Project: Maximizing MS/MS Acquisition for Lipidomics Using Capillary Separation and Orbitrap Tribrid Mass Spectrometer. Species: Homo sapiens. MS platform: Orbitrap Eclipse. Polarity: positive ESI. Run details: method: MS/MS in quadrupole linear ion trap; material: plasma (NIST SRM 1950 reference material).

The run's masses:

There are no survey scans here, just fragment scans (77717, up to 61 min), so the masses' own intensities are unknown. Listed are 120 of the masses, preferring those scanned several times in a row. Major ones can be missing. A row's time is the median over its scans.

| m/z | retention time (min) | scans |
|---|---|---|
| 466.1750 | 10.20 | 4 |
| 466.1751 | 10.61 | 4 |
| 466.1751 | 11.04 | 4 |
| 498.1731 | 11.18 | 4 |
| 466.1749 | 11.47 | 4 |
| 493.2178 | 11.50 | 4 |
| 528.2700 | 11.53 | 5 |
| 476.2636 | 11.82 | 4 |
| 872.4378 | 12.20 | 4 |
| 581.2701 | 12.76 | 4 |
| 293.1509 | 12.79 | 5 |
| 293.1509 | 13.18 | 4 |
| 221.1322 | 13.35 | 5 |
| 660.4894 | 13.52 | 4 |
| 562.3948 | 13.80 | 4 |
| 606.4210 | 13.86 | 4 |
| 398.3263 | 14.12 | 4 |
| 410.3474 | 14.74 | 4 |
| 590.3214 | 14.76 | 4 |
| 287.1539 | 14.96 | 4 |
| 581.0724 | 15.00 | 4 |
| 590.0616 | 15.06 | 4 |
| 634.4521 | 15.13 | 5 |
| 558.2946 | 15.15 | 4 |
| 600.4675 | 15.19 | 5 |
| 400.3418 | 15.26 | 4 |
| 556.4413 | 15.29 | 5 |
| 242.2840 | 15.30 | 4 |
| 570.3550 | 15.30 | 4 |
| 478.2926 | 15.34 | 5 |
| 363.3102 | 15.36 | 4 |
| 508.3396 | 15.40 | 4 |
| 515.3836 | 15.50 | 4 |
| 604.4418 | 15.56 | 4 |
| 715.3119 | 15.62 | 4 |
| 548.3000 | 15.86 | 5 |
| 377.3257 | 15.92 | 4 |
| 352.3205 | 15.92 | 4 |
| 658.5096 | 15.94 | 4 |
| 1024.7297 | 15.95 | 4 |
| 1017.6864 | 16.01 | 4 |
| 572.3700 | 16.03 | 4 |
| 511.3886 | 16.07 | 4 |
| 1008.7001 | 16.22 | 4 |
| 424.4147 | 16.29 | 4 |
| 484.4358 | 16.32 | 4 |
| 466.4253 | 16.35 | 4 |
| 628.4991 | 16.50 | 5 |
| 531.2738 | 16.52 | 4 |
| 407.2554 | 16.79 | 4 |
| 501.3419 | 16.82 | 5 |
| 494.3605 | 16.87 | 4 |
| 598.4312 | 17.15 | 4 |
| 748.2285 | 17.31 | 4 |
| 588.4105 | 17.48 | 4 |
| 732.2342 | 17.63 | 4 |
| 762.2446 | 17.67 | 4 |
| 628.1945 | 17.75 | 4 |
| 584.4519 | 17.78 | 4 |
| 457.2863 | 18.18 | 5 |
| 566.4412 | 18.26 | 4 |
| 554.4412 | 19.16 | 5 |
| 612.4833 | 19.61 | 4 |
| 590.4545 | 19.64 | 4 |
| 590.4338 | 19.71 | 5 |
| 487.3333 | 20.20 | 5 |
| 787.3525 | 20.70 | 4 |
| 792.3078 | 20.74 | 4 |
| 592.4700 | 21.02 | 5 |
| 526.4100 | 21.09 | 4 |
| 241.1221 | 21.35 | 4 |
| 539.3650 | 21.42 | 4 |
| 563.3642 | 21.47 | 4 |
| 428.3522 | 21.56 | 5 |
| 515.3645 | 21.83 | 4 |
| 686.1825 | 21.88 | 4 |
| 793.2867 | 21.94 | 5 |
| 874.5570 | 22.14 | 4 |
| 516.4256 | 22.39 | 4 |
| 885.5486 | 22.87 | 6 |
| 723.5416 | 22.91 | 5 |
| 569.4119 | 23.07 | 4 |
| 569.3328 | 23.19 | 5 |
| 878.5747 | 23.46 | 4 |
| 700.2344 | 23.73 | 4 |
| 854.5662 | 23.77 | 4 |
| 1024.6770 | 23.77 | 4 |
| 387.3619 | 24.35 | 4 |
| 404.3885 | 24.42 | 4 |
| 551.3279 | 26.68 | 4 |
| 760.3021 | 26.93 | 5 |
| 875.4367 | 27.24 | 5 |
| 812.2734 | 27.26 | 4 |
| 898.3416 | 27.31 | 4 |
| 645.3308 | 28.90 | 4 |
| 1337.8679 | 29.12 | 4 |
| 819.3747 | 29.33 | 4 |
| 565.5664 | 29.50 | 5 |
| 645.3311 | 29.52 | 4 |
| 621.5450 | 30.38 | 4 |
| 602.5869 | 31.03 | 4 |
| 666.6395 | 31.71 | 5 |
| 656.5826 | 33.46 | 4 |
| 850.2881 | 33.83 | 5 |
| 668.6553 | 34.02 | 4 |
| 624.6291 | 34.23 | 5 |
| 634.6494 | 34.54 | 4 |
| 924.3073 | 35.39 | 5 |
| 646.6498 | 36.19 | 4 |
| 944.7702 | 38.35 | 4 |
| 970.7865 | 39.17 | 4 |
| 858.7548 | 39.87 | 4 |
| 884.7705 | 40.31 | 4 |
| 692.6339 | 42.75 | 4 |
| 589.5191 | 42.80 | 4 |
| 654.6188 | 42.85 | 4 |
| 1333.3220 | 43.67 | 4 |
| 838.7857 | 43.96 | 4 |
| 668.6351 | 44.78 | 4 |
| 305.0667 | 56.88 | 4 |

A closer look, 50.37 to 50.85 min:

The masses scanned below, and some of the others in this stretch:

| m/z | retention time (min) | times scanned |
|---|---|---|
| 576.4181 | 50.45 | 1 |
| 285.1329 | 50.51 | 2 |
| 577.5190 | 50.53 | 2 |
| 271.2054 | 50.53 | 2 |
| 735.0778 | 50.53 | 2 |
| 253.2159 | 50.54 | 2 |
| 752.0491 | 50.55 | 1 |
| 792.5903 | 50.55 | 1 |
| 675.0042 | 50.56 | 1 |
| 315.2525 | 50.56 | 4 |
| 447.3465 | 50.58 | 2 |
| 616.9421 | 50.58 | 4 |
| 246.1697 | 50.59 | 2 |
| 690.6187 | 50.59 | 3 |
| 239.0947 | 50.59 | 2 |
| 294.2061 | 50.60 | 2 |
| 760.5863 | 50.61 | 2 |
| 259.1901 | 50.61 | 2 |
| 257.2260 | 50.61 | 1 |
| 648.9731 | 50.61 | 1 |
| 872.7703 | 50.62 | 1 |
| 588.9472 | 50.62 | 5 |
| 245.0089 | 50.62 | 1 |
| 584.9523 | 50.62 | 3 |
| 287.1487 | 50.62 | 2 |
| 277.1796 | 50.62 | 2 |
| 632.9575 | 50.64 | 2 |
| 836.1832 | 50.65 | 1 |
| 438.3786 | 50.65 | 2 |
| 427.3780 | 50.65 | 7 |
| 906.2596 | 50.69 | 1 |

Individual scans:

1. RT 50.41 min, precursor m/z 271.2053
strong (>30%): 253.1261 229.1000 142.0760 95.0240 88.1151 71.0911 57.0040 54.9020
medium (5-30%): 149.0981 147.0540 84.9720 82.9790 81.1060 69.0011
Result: Formula: undetermined. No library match.

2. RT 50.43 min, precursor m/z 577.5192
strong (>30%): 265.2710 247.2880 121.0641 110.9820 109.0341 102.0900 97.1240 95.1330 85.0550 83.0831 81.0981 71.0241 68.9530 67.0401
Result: Formula: undetermined. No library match.

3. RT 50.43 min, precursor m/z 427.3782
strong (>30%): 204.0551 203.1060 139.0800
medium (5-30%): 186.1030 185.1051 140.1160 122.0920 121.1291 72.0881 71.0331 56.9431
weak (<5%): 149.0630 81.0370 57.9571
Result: Tentative composition C26H51O4+.

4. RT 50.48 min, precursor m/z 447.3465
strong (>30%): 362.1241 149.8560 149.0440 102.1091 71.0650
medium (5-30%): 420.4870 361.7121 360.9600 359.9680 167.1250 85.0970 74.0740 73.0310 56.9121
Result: Tentative composition C28H47O4+. Much of the strong signal is not assigned to this ion.

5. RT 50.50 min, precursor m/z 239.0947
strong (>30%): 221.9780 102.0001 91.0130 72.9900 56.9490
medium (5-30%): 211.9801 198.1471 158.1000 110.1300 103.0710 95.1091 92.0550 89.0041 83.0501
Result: Formula: undetermined. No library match.

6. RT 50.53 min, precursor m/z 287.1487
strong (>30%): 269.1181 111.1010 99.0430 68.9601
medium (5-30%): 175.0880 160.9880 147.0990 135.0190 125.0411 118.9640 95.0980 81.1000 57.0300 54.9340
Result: Formula: undetermined. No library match.

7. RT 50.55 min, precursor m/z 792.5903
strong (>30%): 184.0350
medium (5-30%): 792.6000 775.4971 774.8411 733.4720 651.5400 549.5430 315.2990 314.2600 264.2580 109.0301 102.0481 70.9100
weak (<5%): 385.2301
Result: Tentative composition C46H83NO7P+.

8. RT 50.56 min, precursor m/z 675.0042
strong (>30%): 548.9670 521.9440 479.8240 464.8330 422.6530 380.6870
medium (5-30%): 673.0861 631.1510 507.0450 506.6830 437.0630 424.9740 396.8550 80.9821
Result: Reads as inorganic or metal-containing ion.

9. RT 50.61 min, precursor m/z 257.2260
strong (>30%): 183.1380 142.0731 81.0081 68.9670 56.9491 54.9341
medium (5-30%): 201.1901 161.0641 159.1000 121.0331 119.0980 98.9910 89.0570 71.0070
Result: Formula: undetermined. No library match.

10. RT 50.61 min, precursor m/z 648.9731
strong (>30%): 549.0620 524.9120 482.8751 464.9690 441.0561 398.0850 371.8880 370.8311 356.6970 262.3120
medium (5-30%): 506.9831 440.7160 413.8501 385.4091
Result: Reads as inorganic or metal-containing ion.

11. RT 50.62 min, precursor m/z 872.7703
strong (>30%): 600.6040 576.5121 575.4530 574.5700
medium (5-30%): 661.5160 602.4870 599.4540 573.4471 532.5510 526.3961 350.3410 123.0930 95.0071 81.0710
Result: The ion is C55H102NO6+.

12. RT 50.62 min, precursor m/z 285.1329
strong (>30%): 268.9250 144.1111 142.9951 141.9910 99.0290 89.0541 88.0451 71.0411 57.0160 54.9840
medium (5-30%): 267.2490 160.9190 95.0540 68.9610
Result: Formula: undetermined. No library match.

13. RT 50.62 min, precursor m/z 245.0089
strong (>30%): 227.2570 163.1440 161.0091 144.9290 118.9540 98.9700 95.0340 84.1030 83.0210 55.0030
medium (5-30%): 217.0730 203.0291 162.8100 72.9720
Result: Tentative composition C12H5O6+. May be an in-source fragment. Much of the strong signal is not assigned to this ion.

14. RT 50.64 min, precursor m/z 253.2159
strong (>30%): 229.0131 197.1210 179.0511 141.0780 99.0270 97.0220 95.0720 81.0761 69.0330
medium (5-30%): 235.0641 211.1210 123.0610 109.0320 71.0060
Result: Formula: undetermined. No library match.

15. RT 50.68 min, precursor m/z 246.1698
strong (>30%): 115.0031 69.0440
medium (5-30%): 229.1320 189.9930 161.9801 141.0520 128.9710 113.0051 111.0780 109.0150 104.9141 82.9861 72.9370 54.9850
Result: Tentative composition C12H24NO4+. A better scan would help confirm this.

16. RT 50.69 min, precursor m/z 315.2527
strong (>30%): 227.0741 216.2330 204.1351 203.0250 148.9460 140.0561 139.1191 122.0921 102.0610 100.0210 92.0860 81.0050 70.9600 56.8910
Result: Tentative composition C18H35O4+. Much of the strong signal is not assigned to this ion.

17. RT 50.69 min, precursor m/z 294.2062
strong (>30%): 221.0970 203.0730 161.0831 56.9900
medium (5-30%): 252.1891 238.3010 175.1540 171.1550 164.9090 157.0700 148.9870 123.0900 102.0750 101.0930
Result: Tentative composition C17H28NO3+. Much of the strong signal is not assigned to this ion.

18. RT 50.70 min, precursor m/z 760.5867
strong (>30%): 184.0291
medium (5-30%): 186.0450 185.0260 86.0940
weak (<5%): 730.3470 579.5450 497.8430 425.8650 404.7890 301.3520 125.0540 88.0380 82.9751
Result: Tentative composition C42H83NO8P+. A better scan would help confirm this.

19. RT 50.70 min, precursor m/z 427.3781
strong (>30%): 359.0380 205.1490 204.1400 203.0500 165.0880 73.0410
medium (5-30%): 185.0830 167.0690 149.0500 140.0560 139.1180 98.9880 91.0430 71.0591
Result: The ion is C26H51O4+. A better scan would help confirm this. Much of the strong signal is not assigned to this ion.

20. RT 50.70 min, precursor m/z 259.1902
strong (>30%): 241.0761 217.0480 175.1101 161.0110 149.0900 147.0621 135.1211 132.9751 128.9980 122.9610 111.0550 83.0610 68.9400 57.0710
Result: Formula: undetermined. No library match.

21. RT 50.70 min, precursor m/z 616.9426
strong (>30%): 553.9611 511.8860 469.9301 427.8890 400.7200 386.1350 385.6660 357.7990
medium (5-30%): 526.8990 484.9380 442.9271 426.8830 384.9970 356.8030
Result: Reads as inorganic or metal-containing ion.

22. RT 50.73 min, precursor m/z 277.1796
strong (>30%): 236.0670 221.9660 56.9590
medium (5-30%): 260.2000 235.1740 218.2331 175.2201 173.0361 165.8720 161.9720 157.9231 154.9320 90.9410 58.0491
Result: Tentative composition C17H25O3+. This ion alone may not settle the call. Much of the strong signal is not assigned to this ion.

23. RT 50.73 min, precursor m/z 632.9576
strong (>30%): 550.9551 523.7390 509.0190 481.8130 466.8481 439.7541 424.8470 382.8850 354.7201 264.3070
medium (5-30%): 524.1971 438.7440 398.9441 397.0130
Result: Reads as inorganic or metal-containing ion.

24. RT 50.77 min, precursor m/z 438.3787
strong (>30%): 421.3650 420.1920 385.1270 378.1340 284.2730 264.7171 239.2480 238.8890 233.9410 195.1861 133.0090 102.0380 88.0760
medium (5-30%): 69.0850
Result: Formula: undetermined. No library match.

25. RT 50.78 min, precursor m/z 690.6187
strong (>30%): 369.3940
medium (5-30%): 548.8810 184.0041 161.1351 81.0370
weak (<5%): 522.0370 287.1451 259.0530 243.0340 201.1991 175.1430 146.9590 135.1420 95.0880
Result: Tentative composition C47H80NO2+.

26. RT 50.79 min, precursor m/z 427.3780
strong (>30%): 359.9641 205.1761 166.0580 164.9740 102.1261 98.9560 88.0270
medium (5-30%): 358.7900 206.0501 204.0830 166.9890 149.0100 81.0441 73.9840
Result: The ion is C26H51O4+. A better scan would help confirm this. Much of the strong signal is not assigned to this ion.

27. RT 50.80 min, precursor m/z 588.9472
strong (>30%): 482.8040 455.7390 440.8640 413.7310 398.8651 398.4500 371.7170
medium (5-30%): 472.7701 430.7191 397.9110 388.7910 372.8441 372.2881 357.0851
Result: Reads as inorganic or metal-containing ion.

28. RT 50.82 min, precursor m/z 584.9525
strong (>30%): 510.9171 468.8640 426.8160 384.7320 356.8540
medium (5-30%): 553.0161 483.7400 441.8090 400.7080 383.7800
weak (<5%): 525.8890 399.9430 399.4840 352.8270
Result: Reads as inorganic or metal-containing ion.

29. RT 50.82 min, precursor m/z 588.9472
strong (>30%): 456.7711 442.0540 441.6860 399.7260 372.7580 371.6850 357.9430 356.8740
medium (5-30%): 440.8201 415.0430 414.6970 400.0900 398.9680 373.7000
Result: Reads as inorganic or metal-containing ion.

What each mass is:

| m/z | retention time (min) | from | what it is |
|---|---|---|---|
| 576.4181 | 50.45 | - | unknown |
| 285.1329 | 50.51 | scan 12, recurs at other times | unknown (perhaps background, or a peak's tail) |
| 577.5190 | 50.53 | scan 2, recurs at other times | unknown (perhaps background, or a peak's tail) |
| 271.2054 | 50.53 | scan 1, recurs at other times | unknown (perhaps background, or a peak's tail) |
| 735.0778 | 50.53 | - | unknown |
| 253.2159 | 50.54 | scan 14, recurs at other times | unknown (perhaps background, or a peak's tail) |
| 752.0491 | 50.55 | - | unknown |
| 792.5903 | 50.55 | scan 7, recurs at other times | tentatively C46H83NO7P+ (perhaps background, or a peak's tail) |
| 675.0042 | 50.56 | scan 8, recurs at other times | probably an inorganic or metal-containing ion (perhaps background, or a peak's tail) |
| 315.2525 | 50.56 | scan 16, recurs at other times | tentatively C18H35O4+ (the spectrum may be mixed) (perhaps background, or a peak's tail) |
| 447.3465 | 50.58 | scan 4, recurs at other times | tentatively C28H47O4+ (the spectrum may be mixed) (perhaps background, or a peak's tail) |
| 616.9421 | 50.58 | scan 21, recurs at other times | probably an inorganic or metal-containing ion (perhaps background, or a peak's tail) |
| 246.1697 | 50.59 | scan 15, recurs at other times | tentatively C12H24NO4+ (perhaps background, or a peak's tail) |
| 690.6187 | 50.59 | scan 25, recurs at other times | tentatively C47H80NO2+ (perhaps background, or a peak's tail) |
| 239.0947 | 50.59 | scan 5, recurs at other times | unknown (perhaps background, or a peak's tail) |
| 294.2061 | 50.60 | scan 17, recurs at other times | tentatively C17H28NO3+ (the spectrum may be mixed) (perhaps background, or a peak's tail) |
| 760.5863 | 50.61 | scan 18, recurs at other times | tentatively C42H83NO8P+ (perhaps background, or a peak's tail) |
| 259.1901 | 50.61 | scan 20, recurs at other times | unknown (perhaps background, or a peak's tail) |
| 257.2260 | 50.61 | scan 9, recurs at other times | unknown (perhaps background, or a peak's tail) |
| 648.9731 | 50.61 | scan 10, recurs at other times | probably an inorganic or metal-containing ion (perhaps background, or a peak's tail) |
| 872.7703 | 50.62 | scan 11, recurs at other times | probably C55H102NO6+ (perhaps background, or a peak's tail) |
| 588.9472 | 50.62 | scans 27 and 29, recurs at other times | probably an inorganic or metal-containing ion (perhaps background, or a peak's tail) |
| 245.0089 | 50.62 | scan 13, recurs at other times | tentatively C12H5O6+ (the spectrum may be mixed) (perhaps background, or a peak's tail) |
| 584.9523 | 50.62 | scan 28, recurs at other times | probably an inorganic or metal-containing ion (perhaps background, or a peak's tail) |
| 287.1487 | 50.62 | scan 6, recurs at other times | unknown (perhaps background, or a peak's tail) |
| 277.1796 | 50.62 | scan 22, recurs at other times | tentatively C17H25O3+ (the spectrum may be mixed) (perhaps background, or a peak's tail) |
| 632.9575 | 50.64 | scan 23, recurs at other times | probably an inorganic or metal-containing ion (perhaps background, or a peak's tail) |
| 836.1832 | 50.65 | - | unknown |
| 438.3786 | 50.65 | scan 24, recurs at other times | unknown (perhaps background, or a peak's tail) |
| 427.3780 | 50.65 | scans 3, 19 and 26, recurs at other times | tentatively C26H51O4+ (perhaps background, or a peak's tail) |
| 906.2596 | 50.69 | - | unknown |